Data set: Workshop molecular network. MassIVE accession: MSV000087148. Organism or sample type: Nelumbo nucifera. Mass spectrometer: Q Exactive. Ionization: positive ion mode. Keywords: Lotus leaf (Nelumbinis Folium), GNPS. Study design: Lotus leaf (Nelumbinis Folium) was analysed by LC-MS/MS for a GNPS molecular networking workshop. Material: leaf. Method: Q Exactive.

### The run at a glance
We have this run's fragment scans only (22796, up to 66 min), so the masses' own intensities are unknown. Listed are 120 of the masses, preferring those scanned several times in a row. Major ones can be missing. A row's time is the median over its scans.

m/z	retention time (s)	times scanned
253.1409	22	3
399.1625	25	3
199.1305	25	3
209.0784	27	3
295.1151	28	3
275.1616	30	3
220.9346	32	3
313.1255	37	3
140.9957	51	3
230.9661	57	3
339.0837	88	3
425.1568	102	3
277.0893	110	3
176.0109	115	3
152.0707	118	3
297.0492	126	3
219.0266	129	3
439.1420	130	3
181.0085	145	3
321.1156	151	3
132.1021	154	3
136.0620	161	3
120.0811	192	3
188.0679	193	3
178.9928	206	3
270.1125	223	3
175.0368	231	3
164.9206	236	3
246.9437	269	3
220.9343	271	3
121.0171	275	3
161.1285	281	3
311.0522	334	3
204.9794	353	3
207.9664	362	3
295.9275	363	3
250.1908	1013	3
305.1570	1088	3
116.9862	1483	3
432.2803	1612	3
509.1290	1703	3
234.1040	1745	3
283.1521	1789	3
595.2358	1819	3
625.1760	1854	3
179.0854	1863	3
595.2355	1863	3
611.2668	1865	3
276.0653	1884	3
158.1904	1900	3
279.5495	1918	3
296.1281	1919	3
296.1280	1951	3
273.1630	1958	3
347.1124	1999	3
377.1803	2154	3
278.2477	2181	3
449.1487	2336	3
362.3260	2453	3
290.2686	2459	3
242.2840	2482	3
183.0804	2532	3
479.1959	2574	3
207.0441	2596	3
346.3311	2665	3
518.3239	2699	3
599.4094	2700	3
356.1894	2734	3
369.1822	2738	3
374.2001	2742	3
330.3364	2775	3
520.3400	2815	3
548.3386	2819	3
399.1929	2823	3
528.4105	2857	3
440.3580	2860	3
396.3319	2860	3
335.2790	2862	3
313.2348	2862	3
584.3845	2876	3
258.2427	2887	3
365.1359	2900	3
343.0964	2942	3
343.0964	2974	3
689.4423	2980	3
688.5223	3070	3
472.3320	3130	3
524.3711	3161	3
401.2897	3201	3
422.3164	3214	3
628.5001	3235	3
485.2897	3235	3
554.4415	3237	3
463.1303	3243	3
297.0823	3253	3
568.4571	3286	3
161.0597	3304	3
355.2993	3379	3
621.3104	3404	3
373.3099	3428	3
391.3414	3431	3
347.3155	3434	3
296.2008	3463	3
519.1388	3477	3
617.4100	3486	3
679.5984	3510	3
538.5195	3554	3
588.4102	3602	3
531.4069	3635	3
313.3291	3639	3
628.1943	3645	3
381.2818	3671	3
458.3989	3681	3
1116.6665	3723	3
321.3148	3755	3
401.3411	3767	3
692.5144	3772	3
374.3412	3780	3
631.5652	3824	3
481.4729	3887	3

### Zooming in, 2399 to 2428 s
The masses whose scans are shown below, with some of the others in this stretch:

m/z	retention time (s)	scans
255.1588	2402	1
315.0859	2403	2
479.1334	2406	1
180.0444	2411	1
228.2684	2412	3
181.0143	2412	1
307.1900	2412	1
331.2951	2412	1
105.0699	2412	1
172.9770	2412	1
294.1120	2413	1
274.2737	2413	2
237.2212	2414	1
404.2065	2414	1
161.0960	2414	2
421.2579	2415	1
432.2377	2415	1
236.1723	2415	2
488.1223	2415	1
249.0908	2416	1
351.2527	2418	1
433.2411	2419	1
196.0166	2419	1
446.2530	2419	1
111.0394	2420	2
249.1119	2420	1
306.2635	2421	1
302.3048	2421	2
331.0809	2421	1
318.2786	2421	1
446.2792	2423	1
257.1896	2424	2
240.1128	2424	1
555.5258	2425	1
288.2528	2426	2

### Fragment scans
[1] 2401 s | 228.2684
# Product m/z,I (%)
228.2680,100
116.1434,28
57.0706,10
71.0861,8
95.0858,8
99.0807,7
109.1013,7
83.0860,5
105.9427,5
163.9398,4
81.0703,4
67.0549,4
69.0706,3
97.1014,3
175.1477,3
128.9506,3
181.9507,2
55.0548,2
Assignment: Ion formula C15H34N+; adduct and structure open.
Annotated peaks: 55.0548 C4H7+; 57.0706 C4H9+; 69.0706 C5H9+; 71.0861 C5H11+; 83.0860 C6H11+; 97.1014 C7H13+; 228.2680 precursor

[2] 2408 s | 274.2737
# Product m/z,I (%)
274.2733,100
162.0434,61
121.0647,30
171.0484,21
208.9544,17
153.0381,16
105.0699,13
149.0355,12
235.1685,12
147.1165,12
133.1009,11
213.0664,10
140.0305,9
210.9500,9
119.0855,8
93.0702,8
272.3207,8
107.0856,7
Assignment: C16H36NO2+; most likely C16H32O2 as [M+NH4]+. No structure assigned.

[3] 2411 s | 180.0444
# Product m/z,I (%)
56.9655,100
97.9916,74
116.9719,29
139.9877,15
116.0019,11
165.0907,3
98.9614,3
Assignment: Probably not a sample metabolite as such: calcium adduct ion, CaC6H10N3O+.

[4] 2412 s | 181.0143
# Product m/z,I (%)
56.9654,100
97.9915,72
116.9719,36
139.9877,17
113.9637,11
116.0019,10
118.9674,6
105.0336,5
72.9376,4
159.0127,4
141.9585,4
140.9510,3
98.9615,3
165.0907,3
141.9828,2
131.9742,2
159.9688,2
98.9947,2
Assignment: Reads as inorganic or metal-containing ion.

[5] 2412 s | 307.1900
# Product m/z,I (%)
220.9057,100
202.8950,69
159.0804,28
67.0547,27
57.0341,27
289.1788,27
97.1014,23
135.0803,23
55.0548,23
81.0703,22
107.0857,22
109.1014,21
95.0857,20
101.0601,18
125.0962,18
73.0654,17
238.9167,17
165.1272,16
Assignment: Losses from the precursor: H2O to 289.1788. Low-mass fragments fit 165.1272 C11H17O+, 135.0803 C9H11O+, 125.0962 C8H13O+, 109.1014 C8H13+, 107.0857 C8H11+, 101.0601 C5H9O2+, 97.1014 C7H13+, 95.0857 C7H11+, 81.0703 C6H9+, 73.0654 C4H9O+, 67.0547 C5H7+.

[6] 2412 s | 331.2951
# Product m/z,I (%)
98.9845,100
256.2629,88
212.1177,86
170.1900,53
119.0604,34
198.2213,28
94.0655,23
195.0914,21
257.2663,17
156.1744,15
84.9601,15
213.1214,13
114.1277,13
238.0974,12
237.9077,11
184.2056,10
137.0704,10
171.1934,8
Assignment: Losses from the precursor: C2H5NO2 to 256.2629. Low-mass fragments fit 170.1900 C11H24N+, 156.1744 C10H22N+, 119.0604 C7H7N2+, 114.1277 C7H16N+, 94.0655 C6H8N+.

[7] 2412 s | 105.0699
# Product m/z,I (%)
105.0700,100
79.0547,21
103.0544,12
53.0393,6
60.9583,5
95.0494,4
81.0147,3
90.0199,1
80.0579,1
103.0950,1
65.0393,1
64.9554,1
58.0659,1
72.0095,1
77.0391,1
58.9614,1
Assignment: Best ion formula, uncertain: C8H9+. This scan alone may not settle the call.
Annotated peaks: 53.0393 C4H5+; 79.0547 C6H7+; 105.0700 precursor

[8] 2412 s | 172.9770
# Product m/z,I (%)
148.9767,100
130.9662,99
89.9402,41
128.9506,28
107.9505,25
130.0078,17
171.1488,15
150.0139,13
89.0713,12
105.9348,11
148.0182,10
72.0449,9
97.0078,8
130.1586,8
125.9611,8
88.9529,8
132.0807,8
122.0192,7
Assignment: Reads as inorganic or metal-containing ion.

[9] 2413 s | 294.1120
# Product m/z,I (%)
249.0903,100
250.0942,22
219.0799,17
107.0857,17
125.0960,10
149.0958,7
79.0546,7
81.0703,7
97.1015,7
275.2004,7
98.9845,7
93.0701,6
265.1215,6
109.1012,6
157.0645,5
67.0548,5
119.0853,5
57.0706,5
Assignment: Losses from the precursor: CH3NO to 249.0903, C2H5NO2 to 219.0799. Low-mass fragments fit 157.0645 C11H9O+, 125.0960 C8H13O+, 109.1012 C8H13+, 107.0857 C8H11+, 97.1015 C7H13+, 93.0701 C7H9+, 81.0703 C6H9+, 79.0546 C6H7+. Ranked ion formulas (unconfirmed): C10H20N3O5S+, score 0.25.

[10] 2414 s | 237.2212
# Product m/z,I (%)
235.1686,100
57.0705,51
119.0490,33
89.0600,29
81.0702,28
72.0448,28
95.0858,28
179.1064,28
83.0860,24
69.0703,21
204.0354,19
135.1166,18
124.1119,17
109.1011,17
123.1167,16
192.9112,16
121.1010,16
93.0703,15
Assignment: Ion formula C16H29O+; adduct and structure open.

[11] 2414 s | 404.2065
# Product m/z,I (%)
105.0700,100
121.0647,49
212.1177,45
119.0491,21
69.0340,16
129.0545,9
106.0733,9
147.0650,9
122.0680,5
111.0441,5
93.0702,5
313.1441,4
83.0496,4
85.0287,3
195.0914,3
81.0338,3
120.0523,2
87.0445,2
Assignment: C22H30NO6+; most likely C22H26O6 as [M+NH4]+. No structure assigned.
Candidates for C22H26O6 [M+NH4]+, with the chance of each: Cc1ccc(C2OC3COC(c4ccc(C)cc4)OC3C(C(O)CO)O2)cc1: 0.47; Cc1ccc(C2OCC(C(O)C(O)C3COC(c4ccc(C)cc4)O3)O2)cc1: 0.09; Cc1ccccc1C1OC2COC(c3ccccc3C)OC2C(C(O)CO)O1: 0.04; Cc1ccc(C2OCC(C3OC(c4ccc(C)cc4)OC3C(O)CO)O2)cc1: 0.03; something else: 0.37
Annotated peaks: 69.0340 C4H5O+; 93.0702 C7H9+; 105.0700 C8H9+; 111.0441 C6H7O2+; 119.0491 C8H7O+; 121.0647 C8H9O+; 129.0545 C6H9O3+; 147.0650 C6H11O4+

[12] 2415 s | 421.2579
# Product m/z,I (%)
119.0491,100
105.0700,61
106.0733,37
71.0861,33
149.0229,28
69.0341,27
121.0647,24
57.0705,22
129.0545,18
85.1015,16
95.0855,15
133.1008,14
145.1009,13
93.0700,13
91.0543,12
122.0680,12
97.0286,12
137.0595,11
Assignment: Best ion formula, uncertain: C24H37O6+.
Annotated peaks: 57.0705 C4H9+; 69.0341 C4H5O+; 71.0861 C5H11+; 85.1015 C6H13+; 91.0543 C7H7+; 93.0700 C7H9+; 95.0855 C7H11+; 97.0286 C5H5O2+; 105.0700 C8H9+; 119.0491 C8H7O+; 121.0647 C8H9O+; 129.0545 C6H9O3+; 133.1008 C10H13+; 137.0595 C8H9O2+; 145.1009 C11H13+; 149.0229 C8H5O3+

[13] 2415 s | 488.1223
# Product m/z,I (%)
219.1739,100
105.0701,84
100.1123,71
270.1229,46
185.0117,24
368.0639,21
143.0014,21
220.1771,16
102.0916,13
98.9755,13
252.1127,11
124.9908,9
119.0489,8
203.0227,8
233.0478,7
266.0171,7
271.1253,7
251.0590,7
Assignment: Low-mass fragments fit 119.0489 C8H7O+, 105.0701 C8H9+, 102.0916 C5H12NO+, 100.1123 C6H14N+.

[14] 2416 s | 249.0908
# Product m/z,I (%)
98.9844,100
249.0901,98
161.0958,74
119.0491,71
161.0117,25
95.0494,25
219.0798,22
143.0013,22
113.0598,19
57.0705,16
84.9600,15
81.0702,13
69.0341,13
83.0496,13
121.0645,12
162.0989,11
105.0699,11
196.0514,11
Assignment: Best ion formula, uncertain: C17H13O2+. The call may need more than this one scan.

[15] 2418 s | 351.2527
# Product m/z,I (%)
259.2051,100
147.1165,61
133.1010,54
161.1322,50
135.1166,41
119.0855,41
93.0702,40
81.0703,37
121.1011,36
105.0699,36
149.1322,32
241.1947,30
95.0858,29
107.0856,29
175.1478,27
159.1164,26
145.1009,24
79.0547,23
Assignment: Ion formula C21H35O4+; adduct and structure open.
Annotated peaks: 79.0547 C6H7+; 81.0703 C6H9+; 93.0702 C7H9+; 95.0858 C7H11+; 105.0699 C8H9+; 107.0856 C8H11+; 119.0855 C9H11+; 121.1011 C9H13+; 133.1010 C10H13+; 135.1166 C10H15+; 145.1009 C11H13+; 147.1165 C11H15+; 149.1322 C11H17+; 159.1164 C12H15+; 161.1322 C12H17+; 175.1478 C13H19+; 241.1947 C18H25+; 259.2051 C18H27O+

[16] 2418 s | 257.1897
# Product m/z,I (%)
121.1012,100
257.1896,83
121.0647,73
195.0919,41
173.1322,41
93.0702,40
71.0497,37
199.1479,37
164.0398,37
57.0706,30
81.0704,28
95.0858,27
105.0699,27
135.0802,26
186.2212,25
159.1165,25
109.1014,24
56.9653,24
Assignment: C18H25O+; most likely C18H24O as [M+H]+. No structure assigned.
Candidates for C18H24O [M+H]+, with the chance of each: CC(=O)C=CC=C(C)C=CC1=C(C)C=CCC1(C)C (in silico): 0.15; something else: 0.85
Annotated peaks: 57.0706 C4H9+; 71.0497 C4H7O+; 81.0704 C6H9+; 93.0702 C7H9+; 95.0858 C7H11+; 105.0699 C8H9+; 109.1014 C8H13+; 121.0647 C8H9O+; 121.1012 C9H13+; 135.0802 C9H11O+; 159.1165 C12H15+; 173.1322 C13H17+; 199.1479 C15H19+; 257.1896 precursor

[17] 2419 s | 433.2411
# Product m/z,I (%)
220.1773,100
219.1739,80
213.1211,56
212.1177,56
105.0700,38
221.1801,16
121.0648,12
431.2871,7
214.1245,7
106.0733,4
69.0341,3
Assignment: Low-mass fragments fit 121.0648 C8H9O+, 105.0700 C8H9+.

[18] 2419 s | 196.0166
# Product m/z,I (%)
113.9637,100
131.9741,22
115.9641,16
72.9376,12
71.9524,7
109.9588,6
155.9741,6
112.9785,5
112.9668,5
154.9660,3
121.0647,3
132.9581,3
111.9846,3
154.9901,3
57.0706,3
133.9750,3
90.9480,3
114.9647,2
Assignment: Reads as inorganic or metal-containing ion.

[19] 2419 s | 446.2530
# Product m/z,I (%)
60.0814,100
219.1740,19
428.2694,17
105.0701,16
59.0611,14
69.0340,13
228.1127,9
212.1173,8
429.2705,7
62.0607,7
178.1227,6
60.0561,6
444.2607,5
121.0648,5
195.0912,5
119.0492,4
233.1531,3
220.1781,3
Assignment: Low-mass fragments fit 105.0701 C8H9+, 69.0340 C4H5O+.

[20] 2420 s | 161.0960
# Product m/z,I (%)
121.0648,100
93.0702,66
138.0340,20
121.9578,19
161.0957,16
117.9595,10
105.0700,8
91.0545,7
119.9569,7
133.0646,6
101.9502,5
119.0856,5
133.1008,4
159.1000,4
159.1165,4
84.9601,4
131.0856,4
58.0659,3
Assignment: Best ion formula, uncertain: C11H13O+. May be an in-source fragment.
Annotated peaks: 91.0545 C7H7+; 93.0702 C7H9+; 105.0700 C8H9+; 119.0856 C9H11+; 121.0648 C8H9O+; 133.0646 C9H9O+; 133.1008 C10H13+; 161.0957 precursor

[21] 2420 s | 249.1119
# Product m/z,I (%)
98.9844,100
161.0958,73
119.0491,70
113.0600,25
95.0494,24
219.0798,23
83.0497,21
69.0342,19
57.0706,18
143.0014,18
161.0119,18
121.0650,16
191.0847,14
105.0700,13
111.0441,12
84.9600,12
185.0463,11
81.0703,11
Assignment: C14H17O4+; most likely C14H16O4 as [M+H]+. No structure assigned.
Annotated peaks: 57.0706 C4H9+; 69.0342 C4H5O+; 81.0703 C6H9+; 83.0497 C5H7O+; 95.0494 C6H7O+; 105.0700 C8H9+; 111.0441 C6H7O2+; 113.0600 C6H9O2+; 119.0491 C8H7O+; 121.0650 C8H9O+; 161.0958 C11H13O+

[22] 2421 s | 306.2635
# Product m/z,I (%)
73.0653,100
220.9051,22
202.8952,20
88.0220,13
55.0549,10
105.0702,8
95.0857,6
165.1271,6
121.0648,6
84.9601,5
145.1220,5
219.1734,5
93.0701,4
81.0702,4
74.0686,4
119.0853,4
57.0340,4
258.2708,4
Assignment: Best ion formula, uncertain: C16H36NO4+.
Annotated peaks: 55.0549 C4H7+; 73.0653 C4H9O+; 81.0702 C6H9+; 93.0701 C7H9+; 95.0857 C7H11+; 105.0702 C8H9+; 121.0648 C8H9O+; 145.1220 C8H17O2+; 165.1271 C11H17O+

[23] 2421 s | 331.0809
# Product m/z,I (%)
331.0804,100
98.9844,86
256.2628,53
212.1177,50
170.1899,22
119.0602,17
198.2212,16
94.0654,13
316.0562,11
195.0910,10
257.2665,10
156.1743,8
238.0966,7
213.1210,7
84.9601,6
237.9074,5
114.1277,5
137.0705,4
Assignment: Low-mass fragments fit 119.0602 C7H7N2+, 114.1277 C7H16N+, 94.0654 C6H8N+.

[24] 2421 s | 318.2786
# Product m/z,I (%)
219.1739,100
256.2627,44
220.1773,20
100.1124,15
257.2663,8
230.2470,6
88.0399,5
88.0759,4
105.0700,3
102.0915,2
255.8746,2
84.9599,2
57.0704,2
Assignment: Best ion formula, uncertain: C21H36NO+. The call may need more than this one scan.
Annotated peaks: 100.1124 C6H14N+; 219.1739 C15H23O+

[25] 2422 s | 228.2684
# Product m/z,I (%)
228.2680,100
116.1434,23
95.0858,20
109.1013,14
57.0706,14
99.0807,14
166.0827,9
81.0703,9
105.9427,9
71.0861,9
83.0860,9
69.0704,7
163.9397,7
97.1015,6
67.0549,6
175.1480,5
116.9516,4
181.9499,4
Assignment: Ion formula C15H34N+; adduct and structure open.

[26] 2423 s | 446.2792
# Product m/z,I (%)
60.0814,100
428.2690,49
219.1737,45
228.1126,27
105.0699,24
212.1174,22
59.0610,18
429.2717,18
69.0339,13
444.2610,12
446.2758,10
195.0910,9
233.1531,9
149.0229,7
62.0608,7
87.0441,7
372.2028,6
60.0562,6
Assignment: Losses from the precursor: H2O to 428.2690. Low-mass fragments fit 105.0699 C8H9+, 87.0441 C4H7O2+, 69.0339 C4H5O+.

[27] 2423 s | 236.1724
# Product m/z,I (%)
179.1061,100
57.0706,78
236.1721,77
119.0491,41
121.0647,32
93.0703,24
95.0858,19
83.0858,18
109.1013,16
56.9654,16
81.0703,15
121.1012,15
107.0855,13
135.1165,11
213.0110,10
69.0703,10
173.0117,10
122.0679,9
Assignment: Ion formula C15H23O2+; adduct and structure open. The selected precursor is its M+1 isotope peak.

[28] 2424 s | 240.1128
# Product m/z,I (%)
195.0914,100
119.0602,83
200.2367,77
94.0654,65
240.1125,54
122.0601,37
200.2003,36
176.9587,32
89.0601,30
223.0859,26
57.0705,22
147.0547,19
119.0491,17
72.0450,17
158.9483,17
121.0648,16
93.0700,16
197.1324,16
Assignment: C14H14N3O+; most likely C14H13N3O as [M+H]+. No structure assigned.
Annotated peaks: 57.0705 C4H9+; 72.0450 C3H6NO+; 93.0700 C7H9+; 94.0654 C6H8N+; 119.0491 C8H7O+; 119.0602 C7H7N2+; 122.0601 C7H8NO+; 147.0547 C8H7N2O+; 195.0914 C13H11N2+; 223.0859 C14H11N2O+; 240.1125 precursor

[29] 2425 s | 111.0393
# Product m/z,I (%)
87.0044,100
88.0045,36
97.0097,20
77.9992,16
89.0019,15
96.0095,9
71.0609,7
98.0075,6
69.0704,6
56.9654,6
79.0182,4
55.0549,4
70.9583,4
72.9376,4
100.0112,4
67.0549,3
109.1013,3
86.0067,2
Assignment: Unassigned.

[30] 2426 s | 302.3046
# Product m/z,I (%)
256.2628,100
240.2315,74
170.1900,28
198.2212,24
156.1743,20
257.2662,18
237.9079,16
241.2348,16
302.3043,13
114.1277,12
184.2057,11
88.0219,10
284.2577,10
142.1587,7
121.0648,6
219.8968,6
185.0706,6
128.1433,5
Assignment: Losses from the precursor: C2H6O to 256.2628. Low-mass fragments fit 142.1587 C9H20N+, 128.1433 C8H18N+, 114.1277 C7H16N+.

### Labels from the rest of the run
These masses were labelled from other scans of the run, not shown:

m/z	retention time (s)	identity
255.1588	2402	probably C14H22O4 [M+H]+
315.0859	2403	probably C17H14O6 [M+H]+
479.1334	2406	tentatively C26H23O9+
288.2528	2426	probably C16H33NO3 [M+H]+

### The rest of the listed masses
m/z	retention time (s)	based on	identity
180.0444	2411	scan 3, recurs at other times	probably a calcium adduct ion (perhaps background, or a peak's tail)
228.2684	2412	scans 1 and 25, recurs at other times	C15H34N+ (perhaps background, or a peak's tail)
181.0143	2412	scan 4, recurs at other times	probably an inorganic or metal-containing ion (perhaps background, or a peak's tail)
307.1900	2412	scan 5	unknown
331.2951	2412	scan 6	unknown
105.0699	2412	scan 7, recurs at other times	tentatively C8H9+ (perhaps background, or a peak's tail)
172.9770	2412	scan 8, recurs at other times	probably an inorganic or metal-containing ion (perhaps background, or a peak's tail)
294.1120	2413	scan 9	unknown
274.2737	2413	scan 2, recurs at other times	probably C16H32O2 [M+NH4]+ (perhaps background, or a peak's tail)
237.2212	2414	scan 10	probably C16H29O+
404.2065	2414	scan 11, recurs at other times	probably C22H26O6 [M+NH4]+ (perhaps background, or a peak's tail)
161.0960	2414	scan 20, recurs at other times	tentatively C11H13O+ (perhaps background, or a peak's tail)
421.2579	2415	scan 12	tentatively C24H37O6+
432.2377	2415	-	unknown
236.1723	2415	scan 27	perhaps an isotope peak of C15H23O2+
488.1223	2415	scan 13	unknown
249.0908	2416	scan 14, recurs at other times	tentatively C17H13O2+ (perhaps background, or a peak's tail)
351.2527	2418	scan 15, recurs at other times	C21H35O4+ (perhaps background, or a peak's tail)
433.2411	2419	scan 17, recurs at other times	unknown (perhaps background, or a peak's tail)
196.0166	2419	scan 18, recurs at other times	probably an inorganic or metal-containing ion (perhaps background, or a peak's tail)
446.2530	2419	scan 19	unknown
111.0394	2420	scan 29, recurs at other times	unknown (perhaps background, or a peak's tail)
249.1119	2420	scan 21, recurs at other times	probably C14H16O4 [M+H]+ (perhaps background, or a peak's tail)
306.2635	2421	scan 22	tentatively C16H36NO4+
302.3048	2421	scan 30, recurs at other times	unknown (perhaps background, or a peak's tail)
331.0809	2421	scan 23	unknown
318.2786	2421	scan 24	tentatively C21H36NO+
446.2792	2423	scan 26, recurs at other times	unknown (perhaps background, or a peak's tail)
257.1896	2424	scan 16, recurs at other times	probably C18H24O [M+H]+ (perhaps background, or a peak's tail)
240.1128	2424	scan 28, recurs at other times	probably C14H13N3O [M+H]+ (perhaps background, or a peak's tail)
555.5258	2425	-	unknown